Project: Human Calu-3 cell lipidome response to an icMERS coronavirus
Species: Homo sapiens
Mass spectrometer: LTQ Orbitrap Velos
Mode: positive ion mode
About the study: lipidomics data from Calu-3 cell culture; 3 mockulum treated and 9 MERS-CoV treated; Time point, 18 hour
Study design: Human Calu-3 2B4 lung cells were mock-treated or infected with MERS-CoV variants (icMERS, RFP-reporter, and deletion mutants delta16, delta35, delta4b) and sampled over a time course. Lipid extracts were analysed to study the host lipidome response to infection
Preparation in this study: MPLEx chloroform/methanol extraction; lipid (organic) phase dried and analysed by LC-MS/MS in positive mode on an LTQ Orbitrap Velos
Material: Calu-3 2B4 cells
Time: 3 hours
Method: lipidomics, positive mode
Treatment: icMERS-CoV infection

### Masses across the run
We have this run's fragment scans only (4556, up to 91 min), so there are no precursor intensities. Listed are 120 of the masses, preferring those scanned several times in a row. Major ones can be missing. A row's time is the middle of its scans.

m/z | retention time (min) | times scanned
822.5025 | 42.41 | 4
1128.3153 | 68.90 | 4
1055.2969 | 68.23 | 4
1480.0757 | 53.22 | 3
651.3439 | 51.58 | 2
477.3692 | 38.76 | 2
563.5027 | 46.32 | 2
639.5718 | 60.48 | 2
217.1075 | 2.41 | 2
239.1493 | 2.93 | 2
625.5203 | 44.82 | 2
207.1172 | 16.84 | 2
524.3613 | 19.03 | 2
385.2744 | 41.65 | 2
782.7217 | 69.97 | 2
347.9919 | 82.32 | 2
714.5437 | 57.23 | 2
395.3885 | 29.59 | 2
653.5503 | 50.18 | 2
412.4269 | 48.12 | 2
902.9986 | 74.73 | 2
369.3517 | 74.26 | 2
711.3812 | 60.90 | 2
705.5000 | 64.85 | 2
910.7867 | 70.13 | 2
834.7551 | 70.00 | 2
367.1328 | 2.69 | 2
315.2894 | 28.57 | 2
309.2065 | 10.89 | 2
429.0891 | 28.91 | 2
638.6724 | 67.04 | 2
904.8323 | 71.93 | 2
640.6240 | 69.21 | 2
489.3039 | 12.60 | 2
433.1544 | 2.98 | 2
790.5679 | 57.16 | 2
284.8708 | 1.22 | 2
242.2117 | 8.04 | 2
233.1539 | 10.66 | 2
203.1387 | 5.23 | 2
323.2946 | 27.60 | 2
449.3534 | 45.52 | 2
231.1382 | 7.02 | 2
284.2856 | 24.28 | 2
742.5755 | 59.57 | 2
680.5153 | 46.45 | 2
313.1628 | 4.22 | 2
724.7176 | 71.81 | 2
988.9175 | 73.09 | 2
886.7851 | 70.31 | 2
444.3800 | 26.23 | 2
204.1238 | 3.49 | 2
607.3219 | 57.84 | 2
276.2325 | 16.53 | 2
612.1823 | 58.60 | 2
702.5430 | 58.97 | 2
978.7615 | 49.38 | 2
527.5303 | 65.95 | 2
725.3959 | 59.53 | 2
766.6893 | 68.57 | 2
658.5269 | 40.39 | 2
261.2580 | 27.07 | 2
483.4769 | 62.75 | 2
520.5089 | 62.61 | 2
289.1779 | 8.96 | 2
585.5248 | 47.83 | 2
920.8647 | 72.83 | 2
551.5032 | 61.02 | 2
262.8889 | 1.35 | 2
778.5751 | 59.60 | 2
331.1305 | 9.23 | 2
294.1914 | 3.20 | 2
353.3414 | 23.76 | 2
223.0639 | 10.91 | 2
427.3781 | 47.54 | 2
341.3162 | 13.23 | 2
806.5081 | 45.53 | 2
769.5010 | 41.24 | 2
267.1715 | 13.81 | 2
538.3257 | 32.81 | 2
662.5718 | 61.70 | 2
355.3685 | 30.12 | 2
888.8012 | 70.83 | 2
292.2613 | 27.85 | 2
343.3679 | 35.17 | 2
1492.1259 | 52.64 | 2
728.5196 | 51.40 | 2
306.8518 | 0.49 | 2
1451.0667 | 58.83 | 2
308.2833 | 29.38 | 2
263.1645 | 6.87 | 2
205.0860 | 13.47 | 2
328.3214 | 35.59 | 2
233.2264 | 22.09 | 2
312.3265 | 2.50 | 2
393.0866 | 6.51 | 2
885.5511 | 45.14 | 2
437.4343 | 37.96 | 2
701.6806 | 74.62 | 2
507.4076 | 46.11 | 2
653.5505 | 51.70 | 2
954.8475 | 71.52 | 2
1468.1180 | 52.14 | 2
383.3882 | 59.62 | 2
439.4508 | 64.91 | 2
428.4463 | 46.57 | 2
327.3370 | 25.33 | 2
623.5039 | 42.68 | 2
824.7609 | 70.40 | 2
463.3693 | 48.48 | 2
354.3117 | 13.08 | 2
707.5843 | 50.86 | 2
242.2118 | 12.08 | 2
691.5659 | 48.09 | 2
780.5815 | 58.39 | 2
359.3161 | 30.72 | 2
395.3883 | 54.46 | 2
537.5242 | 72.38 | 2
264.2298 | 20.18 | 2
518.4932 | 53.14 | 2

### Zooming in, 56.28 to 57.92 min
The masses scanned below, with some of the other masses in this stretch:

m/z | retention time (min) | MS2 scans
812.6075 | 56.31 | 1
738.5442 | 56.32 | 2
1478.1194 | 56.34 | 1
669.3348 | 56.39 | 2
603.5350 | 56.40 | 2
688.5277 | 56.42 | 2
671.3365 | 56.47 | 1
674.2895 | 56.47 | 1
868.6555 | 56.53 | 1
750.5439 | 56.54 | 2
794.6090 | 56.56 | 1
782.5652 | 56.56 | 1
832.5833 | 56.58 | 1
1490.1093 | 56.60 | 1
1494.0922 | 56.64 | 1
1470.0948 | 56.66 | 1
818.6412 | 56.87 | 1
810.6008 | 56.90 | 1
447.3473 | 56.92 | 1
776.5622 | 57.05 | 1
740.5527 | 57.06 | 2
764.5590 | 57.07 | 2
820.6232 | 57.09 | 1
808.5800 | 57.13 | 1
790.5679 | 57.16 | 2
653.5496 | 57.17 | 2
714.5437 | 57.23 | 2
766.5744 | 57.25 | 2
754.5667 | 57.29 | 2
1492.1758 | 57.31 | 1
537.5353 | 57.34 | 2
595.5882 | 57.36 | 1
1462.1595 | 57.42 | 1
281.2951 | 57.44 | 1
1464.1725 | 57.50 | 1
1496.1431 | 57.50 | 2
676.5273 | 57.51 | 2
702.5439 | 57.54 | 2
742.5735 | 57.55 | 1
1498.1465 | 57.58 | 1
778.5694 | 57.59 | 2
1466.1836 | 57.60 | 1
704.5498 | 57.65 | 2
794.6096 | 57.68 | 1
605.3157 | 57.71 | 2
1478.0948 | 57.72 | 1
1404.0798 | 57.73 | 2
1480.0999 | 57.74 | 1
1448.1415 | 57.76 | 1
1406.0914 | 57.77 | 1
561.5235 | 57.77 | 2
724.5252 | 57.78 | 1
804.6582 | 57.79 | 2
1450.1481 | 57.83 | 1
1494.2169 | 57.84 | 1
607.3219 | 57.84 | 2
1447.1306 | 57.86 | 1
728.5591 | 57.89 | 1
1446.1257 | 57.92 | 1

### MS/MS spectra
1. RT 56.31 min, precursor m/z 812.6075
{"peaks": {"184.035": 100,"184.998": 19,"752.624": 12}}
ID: Ion formula C46H85NO8P+; adduct and structure open. What was isolated is the M+2 isotope of that ion.

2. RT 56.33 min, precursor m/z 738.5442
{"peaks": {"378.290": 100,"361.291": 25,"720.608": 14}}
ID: Ion formula C42H77NO7P+; adduct and structure open. Likely class: Glycerophospholipids. A better scan would help confirm this.

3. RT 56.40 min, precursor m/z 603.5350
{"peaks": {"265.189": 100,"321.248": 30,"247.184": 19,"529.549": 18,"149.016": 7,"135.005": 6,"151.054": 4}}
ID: Ion formula C39H71O4+; adduct and structure open. A better scan would help confirm this. Some main peaks are unassigned, so the spectrum may be mixed.

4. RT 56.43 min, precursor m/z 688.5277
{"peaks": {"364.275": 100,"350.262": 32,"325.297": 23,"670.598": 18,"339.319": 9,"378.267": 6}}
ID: C38H75NO7P+; most likely C38H74NO7P as [M+H]+. No structure assigned. Likely class: Glycerophospholipids. A better scan would help confirm this.

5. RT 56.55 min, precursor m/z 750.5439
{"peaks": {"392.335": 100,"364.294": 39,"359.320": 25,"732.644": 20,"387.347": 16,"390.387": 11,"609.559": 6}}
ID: Ion formula C43H77NO7P+; adduct and structure open. A better scan would help confirm this.

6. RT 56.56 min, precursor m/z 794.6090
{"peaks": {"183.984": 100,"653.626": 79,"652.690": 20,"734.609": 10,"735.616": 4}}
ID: Tentative composition C46H85NO7P+. A better scan would help confirm this. Some main peaks are unassigned, so the spectrum may be mixed.

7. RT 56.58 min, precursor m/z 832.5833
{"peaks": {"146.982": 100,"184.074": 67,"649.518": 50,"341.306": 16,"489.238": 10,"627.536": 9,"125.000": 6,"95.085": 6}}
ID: Fragment formulas: 489.238 C25H39NaO6P+, 341.306 C21H41O3+, 146.982 C2H5NaO4P+, 95.085 C7H11+. C46H84NNaO8P+; most likely C46H84NO8P as [M+Na]+. No structure assigned. Likely class: Glycerophospholipids.

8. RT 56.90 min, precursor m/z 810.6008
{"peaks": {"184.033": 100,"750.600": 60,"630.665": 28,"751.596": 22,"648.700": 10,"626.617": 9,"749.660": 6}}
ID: Tentative composition C46H85NO8P+. A better scan would help confirm this.

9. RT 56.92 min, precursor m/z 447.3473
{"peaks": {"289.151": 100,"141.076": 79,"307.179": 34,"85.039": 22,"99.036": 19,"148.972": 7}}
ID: Tentative composition C28H47O4+. A better scan would help confirm this. Some main peaks are unassigned, so the spectrum may be mixed.

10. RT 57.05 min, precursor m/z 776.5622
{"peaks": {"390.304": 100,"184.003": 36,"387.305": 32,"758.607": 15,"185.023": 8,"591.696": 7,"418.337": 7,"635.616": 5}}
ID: Tentative composition C45H79NO7P+. A better scan would help confirm this.

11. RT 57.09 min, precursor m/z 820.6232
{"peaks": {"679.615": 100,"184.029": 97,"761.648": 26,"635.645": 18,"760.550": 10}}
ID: Tentative composition C48H87NO7P+.

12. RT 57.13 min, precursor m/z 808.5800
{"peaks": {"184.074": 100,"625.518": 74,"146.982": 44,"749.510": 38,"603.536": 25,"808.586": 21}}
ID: Tentative composition C44H84NNaO8P+. Likely class: Glycerophospholipids. A better scan would help confirm this.

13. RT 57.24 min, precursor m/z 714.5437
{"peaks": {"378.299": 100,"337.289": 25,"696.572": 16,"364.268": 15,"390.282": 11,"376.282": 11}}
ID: Ion formula C40H77NO7P+; adduct and structure open. A better scan would help confirm this.

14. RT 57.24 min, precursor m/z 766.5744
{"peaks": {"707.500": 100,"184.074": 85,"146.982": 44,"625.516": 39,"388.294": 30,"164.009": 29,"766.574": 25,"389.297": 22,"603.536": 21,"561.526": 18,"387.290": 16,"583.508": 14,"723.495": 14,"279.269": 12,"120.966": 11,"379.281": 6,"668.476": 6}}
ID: Losses from the precursor: C3H9N to 707.500. Assigned product ions: 707.500 C41H72O7P+, 625.516 C34H74O7P+, 603.536 C39H71O4+, 184.074 C5H15NO4P+. Tentative composition C44H81NO7P+.

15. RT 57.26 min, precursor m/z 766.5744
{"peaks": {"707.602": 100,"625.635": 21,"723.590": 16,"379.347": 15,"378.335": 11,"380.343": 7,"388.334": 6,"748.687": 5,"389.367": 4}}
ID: Tentative composition C44H81NO7P+. A better scan would help confirm this.

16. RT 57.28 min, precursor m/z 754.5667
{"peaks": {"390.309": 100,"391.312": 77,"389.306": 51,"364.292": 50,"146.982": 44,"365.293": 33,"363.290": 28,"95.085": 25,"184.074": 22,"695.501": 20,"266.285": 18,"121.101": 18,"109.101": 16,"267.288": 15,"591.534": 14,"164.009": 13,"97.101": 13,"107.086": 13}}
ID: Low-mass fragments fit 121.101 C9H13+, 109.101 C8H13+, 107.086 C8H11+, 97.101 C7H13+, 95.085 C7H11+.

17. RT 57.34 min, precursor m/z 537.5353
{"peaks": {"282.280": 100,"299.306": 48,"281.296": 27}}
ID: Fragments: 299.306 C18H39N2O+, 282.280 C18H36NO+, 281.296 C18H37N2+. Likely N-[2-(hexadecanoylamino)ethyl]hexadecanamide, CCCCCCCCCCCCCCCC(=O)NCCNC(=O)CCCCCCCCCCCCCCC or a close isomer (C34H68N2O2, [M+H]+). Likely class: Fatty Acyls.

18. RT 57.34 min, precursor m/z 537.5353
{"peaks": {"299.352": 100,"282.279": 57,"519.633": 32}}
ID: Ion formula C34H69N2O2+; adduct and structure open. A better scan would help confirm this. Some main peaks are unassigned, so the spectrum may be mixed.

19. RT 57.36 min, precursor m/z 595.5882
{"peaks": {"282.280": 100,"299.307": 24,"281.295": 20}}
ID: Ranked ion formulas (unconfirmed): C36H75N4O2+, score 0.22.

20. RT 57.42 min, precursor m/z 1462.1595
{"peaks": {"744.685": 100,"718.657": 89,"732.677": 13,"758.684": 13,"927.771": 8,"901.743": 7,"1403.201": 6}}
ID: Tentative composition C80H164N2NaO14P2+. Another ion of the same compound would help confirm this. Some main peaks are unassigned, so the spectrum may be mixed.

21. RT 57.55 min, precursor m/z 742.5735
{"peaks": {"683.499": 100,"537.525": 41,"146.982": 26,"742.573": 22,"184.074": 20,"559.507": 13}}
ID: Losses from the precursor: C3H9N to 683.499. Assigned ions: 683.499 C37H73NaO7P+, 559.507 C35H68NaO3+, 537.525 C35H69O3+, 146.982 C2H5NaO4P+. Tentative composition C40H82NNaO7P+. Likely class: Glycerophospholipids.

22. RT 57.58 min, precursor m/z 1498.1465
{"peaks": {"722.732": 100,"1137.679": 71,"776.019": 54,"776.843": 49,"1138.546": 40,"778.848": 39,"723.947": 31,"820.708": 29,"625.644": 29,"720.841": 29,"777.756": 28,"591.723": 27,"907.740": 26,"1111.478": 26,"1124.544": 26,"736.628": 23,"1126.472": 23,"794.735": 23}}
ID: Tentative composition C82H164NO17P2+. What was isolated is the M+1 isotope of that ion.

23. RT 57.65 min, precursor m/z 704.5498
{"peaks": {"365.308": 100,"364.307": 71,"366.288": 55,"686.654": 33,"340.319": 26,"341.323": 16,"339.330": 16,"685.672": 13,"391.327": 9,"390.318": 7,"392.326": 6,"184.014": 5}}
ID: Tentative composition C39H77NO7P+. What was isolated is the M+2 isotope of that ion.

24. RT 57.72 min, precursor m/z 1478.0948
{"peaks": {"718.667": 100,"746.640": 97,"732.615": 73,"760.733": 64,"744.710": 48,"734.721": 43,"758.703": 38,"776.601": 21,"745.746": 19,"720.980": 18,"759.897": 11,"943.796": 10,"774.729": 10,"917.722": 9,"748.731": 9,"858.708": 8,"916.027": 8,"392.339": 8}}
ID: Tentative composition C82H156N2NaO14P2+. Another ion of the same compound would help confirm this. Some main peaks are unassigned, so the spectrum may be mixed.

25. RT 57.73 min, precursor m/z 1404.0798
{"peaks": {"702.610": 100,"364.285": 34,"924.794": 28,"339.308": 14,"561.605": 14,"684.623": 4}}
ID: Tentative composition C78H153N2O14P2+. Another ion of the same compound would help confirm this. Some main peaks are unassigned, so the spectrum may be mixed.

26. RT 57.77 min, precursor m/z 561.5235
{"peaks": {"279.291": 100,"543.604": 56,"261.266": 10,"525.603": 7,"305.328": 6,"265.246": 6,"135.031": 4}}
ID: Tentative composition C37H69O3+. A better scan would help confirm this. Some main peaks are unassigned, so the spectrum may be mixed.

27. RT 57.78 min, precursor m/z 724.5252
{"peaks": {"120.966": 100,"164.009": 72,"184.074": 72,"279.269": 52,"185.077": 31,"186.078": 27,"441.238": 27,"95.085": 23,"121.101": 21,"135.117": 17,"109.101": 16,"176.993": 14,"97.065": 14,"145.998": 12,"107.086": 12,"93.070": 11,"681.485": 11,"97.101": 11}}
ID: Assigned product ions: 441.238 C21H39NaO6P+, 279.269 C19H35O+, 164.009 C2H8NNaO4P+, 95.085 C7H11+. Ion formula C39H76NNaO7P+; adduct and structure open. Likely class: Glycerophospholipids.

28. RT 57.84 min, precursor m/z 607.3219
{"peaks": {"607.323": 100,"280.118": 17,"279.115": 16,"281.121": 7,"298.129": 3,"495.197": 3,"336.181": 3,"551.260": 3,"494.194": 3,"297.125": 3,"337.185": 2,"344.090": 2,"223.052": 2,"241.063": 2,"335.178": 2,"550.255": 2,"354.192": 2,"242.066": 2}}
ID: Losses from the precursor: C4H8 to 551.260. Tentative composition C33H51O6P2+. What was isolated is the M+2 isotope of that ion.

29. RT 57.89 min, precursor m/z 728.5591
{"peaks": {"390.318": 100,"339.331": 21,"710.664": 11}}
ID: Tentative composition C41H79NO7P+. A better scan would help confirm this.

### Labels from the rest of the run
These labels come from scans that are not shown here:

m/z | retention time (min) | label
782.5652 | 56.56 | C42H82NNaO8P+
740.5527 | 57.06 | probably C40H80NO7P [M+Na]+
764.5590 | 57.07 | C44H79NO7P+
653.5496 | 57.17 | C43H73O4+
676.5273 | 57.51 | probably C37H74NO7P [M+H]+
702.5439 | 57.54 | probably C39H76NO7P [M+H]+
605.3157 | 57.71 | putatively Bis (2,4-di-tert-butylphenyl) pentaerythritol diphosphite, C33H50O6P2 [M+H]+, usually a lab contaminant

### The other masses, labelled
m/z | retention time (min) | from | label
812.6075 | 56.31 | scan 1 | perhaps an isotope peak of C46H85NO8P+
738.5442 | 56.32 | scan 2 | probably C42H77NO7P+
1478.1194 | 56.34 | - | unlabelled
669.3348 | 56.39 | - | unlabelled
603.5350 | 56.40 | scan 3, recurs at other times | probably C39H71O4+ (the spectrum may be mixed) (perhaps background, or a peak's tail)
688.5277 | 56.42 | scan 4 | probably C38H74NO7P [M+H]+
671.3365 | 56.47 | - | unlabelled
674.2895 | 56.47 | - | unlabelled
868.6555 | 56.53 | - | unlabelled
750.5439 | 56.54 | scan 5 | probably C43H77NO7P+
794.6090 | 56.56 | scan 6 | tentatively C46H85NO7P+ (the spectrum may be mixed)
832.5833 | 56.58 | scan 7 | probably C46H84NO8P [M+Na]+
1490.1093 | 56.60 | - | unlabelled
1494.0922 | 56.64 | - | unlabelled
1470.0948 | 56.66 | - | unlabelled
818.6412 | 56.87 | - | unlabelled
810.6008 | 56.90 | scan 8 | tentatively C46H85NO8P+
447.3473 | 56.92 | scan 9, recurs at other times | tentatively C28H47O4+ (the spectrum may be mixed) (perhaps background, or a peak's tail)
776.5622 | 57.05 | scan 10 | tentatively C45H79NO7P+
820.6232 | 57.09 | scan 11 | tentatively C48H87NO7P+
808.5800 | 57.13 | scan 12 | tentatively C44H84NNaO8P+
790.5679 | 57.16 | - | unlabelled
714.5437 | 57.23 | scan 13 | probably C40H77NO7P+
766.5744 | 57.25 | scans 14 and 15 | tentatively C44H81NO7P+
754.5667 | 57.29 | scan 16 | unlabelled
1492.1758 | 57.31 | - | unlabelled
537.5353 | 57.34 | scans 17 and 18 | likely N-[2-(hexadecanoylamino)ethyl]hexadecanamide or an isomer, C34H68N2O2 [M+H]+, usually a lab contaminant
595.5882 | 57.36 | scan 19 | unlabelled
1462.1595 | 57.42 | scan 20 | tentatively C80H164N2NaO14P2+ (the spectrum may be mixed)
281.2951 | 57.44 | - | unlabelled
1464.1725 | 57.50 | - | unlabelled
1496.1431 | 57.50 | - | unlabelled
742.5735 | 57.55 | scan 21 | tentatively C40H82NNaO7P+
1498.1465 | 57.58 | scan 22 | perhaps an isotope peak of C82H164NO17P2+
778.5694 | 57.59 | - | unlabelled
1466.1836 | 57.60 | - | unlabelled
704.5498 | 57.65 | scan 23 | perhaps an isotope peak of C39H77NO7P+
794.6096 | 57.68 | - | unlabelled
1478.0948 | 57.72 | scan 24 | tentatively C82H156N2NaO14P2+ (the spectrum may be mixed)
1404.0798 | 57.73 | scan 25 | tentatively C78H153N2O14P2+ (the spectrum may be mixed)
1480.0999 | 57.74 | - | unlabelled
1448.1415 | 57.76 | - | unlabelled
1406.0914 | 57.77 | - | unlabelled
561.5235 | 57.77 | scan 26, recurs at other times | tentatively C37H69O3+ (the spectrum may be mixed) (perhaps background, or a peak's tail)
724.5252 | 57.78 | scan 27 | C39H76NNaO7P+
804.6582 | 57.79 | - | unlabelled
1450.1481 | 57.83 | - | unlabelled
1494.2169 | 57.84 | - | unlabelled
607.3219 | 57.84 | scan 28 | perhaps an isotope peak of C33H51O6P2+
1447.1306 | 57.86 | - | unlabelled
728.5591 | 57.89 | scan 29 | tentatively C41H79NO7P+
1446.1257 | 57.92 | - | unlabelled